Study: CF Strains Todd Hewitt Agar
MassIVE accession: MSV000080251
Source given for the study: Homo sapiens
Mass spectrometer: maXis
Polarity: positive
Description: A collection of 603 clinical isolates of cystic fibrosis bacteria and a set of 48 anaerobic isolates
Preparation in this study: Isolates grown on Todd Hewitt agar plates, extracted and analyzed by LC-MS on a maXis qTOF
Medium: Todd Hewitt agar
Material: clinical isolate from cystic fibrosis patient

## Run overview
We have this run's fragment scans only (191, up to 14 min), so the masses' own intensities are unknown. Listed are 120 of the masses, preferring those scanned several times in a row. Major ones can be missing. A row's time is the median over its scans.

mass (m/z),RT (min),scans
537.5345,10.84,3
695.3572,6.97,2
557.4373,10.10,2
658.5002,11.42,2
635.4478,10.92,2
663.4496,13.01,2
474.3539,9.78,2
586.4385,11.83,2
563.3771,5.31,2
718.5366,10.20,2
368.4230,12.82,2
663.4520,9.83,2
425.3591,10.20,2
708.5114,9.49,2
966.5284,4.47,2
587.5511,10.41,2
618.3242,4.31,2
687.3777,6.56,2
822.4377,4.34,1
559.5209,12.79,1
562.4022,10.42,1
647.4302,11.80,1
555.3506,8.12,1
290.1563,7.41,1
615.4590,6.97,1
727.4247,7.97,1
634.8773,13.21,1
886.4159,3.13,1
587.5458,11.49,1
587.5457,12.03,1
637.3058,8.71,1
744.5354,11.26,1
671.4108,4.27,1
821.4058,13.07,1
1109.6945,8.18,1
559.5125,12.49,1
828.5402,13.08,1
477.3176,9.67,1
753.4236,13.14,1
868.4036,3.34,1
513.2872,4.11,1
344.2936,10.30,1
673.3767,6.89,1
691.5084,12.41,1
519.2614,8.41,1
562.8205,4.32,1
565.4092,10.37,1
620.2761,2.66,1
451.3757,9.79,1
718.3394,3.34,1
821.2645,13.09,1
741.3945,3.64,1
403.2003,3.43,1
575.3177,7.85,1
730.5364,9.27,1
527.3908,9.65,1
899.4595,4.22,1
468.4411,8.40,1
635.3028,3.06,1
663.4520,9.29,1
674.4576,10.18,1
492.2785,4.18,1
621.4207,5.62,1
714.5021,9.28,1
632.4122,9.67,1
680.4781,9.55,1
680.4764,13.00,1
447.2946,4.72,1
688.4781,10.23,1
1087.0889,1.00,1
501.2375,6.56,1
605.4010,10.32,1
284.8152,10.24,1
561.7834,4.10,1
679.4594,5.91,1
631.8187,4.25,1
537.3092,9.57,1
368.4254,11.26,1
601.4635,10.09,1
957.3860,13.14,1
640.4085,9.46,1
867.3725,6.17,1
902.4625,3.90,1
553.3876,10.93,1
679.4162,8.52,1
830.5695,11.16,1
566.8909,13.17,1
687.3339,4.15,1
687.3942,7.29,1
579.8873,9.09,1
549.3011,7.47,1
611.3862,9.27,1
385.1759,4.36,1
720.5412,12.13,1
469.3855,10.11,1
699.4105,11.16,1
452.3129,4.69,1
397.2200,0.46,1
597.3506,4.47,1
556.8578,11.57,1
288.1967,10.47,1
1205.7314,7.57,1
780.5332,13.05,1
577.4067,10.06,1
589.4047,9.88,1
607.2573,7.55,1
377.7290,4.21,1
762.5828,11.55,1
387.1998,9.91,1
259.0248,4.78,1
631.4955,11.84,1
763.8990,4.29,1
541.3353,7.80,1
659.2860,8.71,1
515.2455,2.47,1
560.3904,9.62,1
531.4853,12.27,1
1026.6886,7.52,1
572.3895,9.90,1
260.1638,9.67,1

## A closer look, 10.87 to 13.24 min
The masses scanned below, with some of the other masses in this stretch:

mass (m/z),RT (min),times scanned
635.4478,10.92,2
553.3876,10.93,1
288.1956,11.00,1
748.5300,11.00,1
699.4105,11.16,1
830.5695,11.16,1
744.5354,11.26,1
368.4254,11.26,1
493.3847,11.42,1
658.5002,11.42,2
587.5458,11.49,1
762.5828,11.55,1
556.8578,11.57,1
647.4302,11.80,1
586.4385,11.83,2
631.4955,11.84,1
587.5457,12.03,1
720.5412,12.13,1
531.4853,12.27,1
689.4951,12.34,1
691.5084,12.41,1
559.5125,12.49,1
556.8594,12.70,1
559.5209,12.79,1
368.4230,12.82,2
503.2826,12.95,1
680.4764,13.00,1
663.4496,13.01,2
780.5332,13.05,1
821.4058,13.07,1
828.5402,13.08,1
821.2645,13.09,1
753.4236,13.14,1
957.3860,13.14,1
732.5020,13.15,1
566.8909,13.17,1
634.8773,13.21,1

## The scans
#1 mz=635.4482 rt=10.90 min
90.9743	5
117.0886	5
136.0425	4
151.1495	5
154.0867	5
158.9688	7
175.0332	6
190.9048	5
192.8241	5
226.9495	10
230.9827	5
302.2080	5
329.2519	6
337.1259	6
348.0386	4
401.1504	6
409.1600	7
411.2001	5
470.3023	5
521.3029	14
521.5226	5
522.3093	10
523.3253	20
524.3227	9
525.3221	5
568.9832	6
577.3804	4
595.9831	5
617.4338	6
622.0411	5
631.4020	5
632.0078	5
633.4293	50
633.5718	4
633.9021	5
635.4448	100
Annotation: Precursor loses H2O to 617.4338. Small ions: 154.0867 C8H12NO2+.

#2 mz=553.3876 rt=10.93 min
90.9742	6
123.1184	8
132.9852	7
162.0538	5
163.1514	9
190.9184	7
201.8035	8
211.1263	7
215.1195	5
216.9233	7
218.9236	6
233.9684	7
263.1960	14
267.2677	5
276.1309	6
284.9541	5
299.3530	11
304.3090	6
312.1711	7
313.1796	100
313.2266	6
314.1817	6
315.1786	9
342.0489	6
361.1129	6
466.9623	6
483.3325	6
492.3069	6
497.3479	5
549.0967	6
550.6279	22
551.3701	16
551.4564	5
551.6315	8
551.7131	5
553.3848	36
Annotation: Fragments: 313.1796 C20H25O3+, 263.1960 C15H28NaO2+. Tentatively vitamin e succinate, Cc1c(C)c2c(c(C)c1OC(=O)CCC(=O)O)CCC(C)(CCCC(C)CCCC(C)CCCC(C)C)O2 or a related isomer (C33H54O5, [M+Na]+).

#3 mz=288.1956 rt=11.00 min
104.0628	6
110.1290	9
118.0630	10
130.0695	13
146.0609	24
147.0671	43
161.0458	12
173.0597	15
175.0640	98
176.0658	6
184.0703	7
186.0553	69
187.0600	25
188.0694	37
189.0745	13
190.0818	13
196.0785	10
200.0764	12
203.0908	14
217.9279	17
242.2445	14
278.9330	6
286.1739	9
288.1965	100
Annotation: The ion is C18H26NO2+. This scan alone may not settle the call.

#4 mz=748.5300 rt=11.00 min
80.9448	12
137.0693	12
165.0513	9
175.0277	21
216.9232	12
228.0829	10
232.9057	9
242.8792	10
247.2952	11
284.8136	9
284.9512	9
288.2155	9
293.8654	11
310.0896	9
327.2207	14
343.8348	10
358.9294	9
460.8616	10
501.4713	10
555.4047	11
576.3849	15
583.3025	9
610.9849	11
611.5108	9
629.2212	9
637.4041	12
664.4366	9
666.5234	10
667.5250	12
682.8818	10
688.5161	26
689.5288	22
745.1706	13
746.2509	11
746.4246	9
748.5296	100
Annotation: Ion formula probably C41H75NNaO9+. Another ion of the same compound would help confirm this.

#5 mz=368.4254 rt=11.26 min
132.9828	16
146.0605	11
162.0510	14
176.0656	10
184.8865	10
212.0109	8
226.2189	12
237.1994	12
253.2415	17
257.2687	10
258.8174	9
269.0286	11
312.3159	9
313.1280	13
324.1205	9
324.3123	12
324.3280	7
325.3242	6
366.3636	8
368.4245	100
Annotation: Ion formula probably C25H54N+. This scan alone may not settle the call. Much of the strong signal is not assigned to this ion.

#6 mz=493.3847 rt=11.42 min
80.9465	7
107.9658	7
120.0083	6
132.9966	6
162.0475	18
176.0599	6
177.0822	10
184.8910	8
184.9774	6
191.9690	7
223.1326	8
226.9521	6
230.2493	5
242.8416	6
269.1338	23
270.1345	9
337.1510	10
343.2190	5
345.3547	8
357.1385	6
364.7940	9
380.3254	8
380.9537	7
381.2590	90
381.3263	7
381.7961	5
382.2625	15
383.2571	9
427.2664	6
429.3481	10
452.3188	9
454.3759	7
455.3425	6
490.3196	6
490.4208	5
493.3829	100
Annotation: C28H54NaO5+; most likely C28H54O5 as [M+Na]+. No structure assigned. This scan alone may not settle the call.
Structure candidates for C28H54O5 [M+Na]+, most likely first:
2-ethylhexyl 6-[6-(2-ethylhexoxy)-6-oxohexoxy]hexanoate, CCCCC(CC)COC(=O)CCCCCOCCCCCC(=O)OCC(CC)CCCC 17%
something else 83%

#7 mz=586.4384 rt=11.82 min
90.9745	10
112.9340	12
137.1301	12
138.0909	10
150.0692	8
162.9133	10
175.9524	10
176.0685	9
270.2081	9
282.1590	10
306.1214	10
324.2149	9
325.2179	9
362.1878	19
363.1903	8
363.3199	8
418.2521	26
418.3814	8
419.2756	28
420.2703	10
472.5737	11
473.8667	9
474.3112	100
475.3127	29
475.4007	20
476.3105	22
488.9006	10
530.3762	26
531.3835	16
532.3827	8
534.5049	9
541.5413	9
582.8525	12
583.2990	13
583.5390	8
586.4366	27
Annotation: Precursor loses C4H8 to 530.3762. Ion formula probably C36H61NO3P+. This scan alone may not settle the call.

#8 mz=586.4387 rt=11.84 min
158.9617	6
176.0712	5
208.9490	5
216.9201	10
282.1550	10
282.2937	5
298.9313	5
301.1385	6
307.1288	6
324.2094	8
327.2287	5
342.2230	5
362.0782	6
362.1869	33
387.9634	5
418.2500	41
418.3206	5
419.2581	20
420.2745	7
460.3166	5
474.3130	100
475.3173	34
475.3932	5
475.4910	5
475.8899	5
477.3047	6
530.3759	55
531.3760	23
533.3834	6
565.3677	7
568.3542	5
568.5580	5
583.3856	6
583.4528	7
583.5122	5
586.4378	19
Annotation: Precursor loses C4H8 to 530.3759. Assigned ions: 530.3759 C32H53NO3P+, 474.3130 C28H45NO3P+, 418.2500 C24H37NO3P+. C36H61NO3P+; most likely C36H60NO3P as [M+H]+. No structure assigned.
Structure candidates for C36H60NO3P [M+H]+, most likely first:
CCCCN(CCCC)P(=O)(Oc1ccc(C(C)(C)C)cc1C(C)(C)C)Oc1ccc(C(C)(C)C)cc1C(C)(C)C (in silico) 11%
CC(C)(C)c1cc(C(C)(C)C)c(OP(N)(=O)Oc2c(C(C)(C)C)cc(C(C)(C)C)cc2C(C)(C)C)c(C(C)(C)C)c1 (in silico) 3%
something else 86%

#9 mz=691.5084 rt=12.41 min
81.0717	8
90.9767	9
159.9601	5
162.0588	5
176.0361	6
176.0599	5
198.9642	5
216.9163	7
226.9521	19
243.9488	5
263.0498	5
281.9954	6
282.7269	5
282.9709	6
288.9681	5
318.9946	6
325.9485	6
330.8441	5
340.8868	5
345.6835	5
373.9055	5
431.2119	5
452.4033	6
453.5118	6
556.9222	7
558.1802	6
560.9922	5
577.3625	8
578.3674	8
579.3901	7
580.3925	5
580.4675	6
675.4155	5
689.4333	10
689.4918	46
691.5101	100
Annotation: Ion formula probably C39H72NaO8+. Another ion of the same compound would help confirm this.

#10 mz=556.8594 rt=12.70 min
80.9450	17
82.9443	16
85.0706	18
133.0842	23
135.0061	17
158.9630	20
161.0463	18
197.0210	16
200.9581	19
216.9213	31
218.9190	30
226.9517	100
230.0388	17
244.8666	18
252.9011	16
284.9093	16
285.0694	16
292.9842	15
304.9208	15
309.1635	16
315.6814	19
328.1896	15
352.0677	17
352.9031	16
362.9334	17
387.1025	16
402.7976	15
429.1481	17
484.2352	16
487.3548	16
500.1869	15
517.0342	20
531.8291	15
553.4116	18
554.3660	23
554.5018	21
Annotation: Ranked ion formulas (unconfirmed): C10H13BrCl2KN2O13+, score 0.60. The first would be C10H13BrCl2N2O13 as [M+K]+. Under C10H13BrCl2KN2O13+: assigned ions: 216.9213 C6H4Cl2KO2+, 133.0842 C6H13O3+.

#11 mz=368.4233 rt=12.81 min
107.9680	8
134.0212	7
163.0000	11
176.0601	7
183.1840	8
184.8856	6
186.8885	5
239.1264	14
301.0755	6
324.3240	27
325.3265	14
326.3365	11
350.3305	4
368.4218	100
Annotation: Ion formula probably C25H54N+. This scan alone may not settle the call.

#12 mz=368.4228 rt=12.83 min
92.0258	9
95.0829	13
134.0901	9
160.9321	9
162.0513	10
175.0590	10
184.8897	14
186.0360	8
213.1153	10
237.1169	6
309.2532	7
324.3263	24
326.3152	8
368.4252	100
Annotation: Ion formula probably C25H54N+. This scan alone may not settle the call.

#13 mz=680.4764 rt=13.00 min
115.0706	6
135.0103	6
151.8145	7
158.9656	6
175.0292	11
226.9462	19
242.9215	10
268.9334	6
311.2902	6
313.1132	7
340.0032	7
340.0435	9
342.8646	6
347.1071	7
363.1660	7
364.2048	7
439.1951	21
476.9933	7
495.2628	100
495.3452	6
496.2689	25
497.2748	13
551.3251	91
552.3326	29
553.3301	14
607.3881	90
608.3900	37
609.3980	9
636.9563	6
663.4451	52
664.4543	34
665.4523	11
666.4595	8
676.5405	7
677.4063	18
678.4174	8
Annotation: Precursor loses NH3 to 663.4451. [M+NH4]+ of C42H63O4P, probably Tris(2,4-di-tert-butylphenyl)phosphate, CC(C)(C)c1ccc(OP(=O)(Oc2ccc(C(C)(C)C)cc2C(C)(C)C)Oc2ccc(C(C)(C)C)cc2C(C)(C)C)c(C(C)(C)C)c1.
Structure candidates for C42H63O4P [M+NH4]+, most likely first:
Tris(2,4-di-tert-butylphenyl)phosphate, CC(C)(C)c1ccc(OP(=O)(Oc2ccc(C(C)(C)C)cc2C(C)(C)C)Oc2ccc(C(C)(C)C)cc2C(C)(C)C)c(C(C)(C)C)c1 79%
something else 21%

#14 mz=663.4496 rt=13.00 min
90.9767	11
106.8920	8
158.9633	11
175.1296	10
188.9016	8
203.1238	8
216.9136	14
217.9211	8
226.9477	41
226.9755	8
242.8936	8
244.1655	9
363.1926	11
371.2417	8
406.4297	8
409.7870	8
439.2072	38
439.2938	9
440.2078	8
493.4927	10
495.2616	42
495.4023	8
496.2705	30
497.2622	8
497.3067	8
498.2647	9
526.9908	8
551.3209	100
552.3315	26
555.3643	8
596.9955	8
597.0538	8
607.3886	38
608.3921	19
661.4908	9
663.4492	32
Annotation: Appears at about the same time as scan 13, and together they fit one molecule, C42H63O4P, as [M+NH4]+ there and [M+H]+ here. The ion is then C42H64O4P+.

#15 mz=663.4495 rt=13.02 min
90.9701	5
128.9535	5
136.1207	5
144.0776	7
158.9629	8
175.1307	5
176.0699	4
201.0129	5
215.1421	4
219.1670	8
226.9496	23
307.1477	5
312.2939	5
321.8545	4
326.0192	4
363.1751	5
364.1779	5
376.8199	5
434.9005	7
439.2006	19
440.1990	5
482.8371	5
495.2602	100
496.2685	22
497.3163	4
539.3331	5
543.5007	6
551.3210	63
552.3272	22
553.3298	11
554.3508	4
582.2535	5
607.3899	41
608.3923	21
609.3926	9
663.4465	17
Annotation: Appears at about the same time as scan 13, and the two masses fit one molecule, C42H63O4P, as [M+NH4]+ there and [M+H]+ here. Fragment formulas: 607.3899 C38H56O4P+, 495.2602 C30H40O4P+, 439.2006 C26H32O4P+, 363.1751 C27H23O+, 307.1477 C24H19+, 215.1421 C15H19O+. [M+H]+ of C42H63O4P; best candidate, uncertain: Tris(2,4-di-tert-butylphenyl)phosphate, CC(C)(C)c1ccc(OP(=O)(Oc2ccc(C(C)(C)C)cc2C(C)(C)C)Oc2ccc(C(C)(C)C)cc2C(C)(C)C)c(C(C)(C)C)c1. Class: Organic phosphoric acids and derivatives.
Structure candidates for C42H63O4P [M+H]+, most likely first:
Tris(2,4-di-tert-butylphenyl)phosphate, CC(C)(C)c1ccc(OP(=O)(Oc2ccc(C(C)(C)C)cc2C(C)(C)C)Oc2ccc(C(C)(C)C)cc2C(C)(C)C)c(C(C)(C)C)c1 56%
tris(3,5-ditert-butylphenyl) phosphate, CC(C)(C)c1cc(OP(=O)(Oc2cc(C(C)(C)C)cc(C(C)(C)C)c2)Oc2cc(C(C)(C)C)cc(C(C)(C)C)c2)cc(C(C)(C)C)c1 4%
something else 40%

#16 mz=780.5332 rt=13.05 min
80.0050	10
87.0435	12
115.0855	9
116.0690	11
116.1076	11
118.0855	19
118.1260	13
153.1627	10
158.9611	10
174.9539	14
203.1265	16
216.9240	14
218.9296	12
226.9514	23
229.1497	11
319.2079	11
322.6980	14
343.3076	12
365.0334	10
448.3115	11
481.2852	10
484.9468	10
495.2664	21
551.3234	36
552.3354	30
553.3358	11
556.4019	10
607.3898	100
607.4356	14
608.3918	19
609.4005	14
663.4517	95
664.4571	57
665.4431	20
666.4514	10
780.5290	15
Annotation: Small ions: 153.1627 C11H21+, 118.0855 C5H12NO2+, 116.1076 C6H14NO+, 116.0690 C5H10NO2+, 87.0435 C4H7O2+.

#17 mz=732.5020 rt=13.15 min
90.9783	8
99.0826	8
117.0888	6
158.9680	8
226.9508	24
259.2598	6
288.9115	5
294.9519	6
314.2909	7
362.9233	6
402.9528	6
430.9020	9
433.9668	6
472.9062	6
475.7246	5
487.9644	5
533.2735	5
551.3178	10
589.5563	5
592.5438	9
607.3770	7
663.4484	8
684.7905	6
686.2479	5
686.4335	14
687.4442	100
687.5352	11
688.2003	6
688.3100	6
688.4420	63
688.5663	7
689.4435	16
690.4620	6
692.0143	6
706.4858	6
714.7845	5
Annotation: Precursor loses C2H7N to 687.4442. Ion formula probably C41H67N5NaO5+.
Structure candidates for C41H67N5O5 [M+Na]+, most likely first:
CC(C)C(C)C1(C)CCC2(C)C3CCC4C5(COCC4(C)C(OCC(C)(C(C)C)N(C)C)C(n4ncnc4C(N)=O)C5)C3=CCC2(C)C1C(=O)O 13%
CCNC(C)(COC1C(n2ncnc2C(N)=O)CC23COCC1(C)C2CCC1C3=CCC2(C)C(C(=O)O)C(C)(C(C)C(C)C)CCC12C)C(C)C 7%
something else 80%

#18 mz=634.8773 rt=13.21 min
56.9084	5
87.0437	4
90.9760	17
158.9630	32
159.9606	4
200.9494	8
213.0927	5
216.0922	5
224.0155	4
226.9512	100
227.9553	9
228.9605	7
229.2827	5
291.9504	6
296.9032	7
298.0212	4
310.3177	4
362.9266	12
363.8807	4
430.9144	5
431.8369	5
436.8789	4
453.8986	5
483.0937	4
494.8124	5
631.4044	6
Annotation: Reads as salt cluster ion. This scan alone may not settle the call.

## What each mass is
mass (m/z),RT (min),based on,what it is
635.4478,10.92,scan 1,unknown
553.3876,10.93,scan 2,"tentatively vitamin e succinate or an isomer, C33H54O5 [M+Na]+"
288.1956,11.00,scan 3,probably C18H26NO2+
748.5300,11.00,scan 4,tentatively C41H75NNaO9+
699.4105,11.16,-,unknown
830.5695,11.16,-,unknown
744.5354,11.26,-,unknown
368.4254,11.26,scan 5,tentatively C25H54N+ (the spectrum may be mixed)
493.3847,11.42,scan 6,probably C28H54O5 [M+Na]+
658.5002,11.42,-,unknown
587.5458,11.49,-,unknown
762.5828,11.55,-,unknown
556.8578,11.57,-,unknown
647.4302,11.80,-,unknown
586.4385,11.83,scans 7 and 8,probably C36H60NO3P [M+H]+
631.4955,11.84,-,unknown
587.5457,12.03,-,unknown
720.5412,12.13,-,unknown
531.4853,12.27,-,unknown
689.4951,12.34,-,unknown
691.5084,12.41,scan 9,tentatively C39H72NaO8+
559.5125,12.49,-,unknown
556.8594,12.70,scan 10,unknown
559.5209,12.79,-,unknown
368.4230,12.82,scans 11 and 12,tentatively C25H54N+
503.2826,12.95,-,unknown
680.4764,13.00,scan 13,"likely Tris(2,4-di-tert-butylphenyl)phosphate, C42H63O4P [M+NH4]+, usually a lab contaminant"
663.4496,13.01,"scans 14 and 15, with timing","probably [M+H]+ of the molecule that gives 680.4764 (likely Tris(2,4-di-tert-butylphenyl)phosphate), usually a lab contaminant"
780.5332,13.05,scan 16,unknown
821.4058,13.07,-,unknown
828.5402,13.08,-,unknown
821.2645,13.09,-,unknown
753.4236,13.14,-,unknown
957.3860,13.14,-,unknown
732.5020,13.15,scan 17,tentatively C41H67N5NaO5+
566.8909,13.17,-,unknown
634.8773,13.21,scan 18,probably a salt cluster ion

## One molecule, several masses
- At 13.00 min, 2 masses probably come from one molecule, likely Tris(2,4-di-tert-butylphenyl)phosphate (C42H63O4P), usually a lab contaminant: 680.4764 [M+NH4]+ and 663.4496 [M+H]+.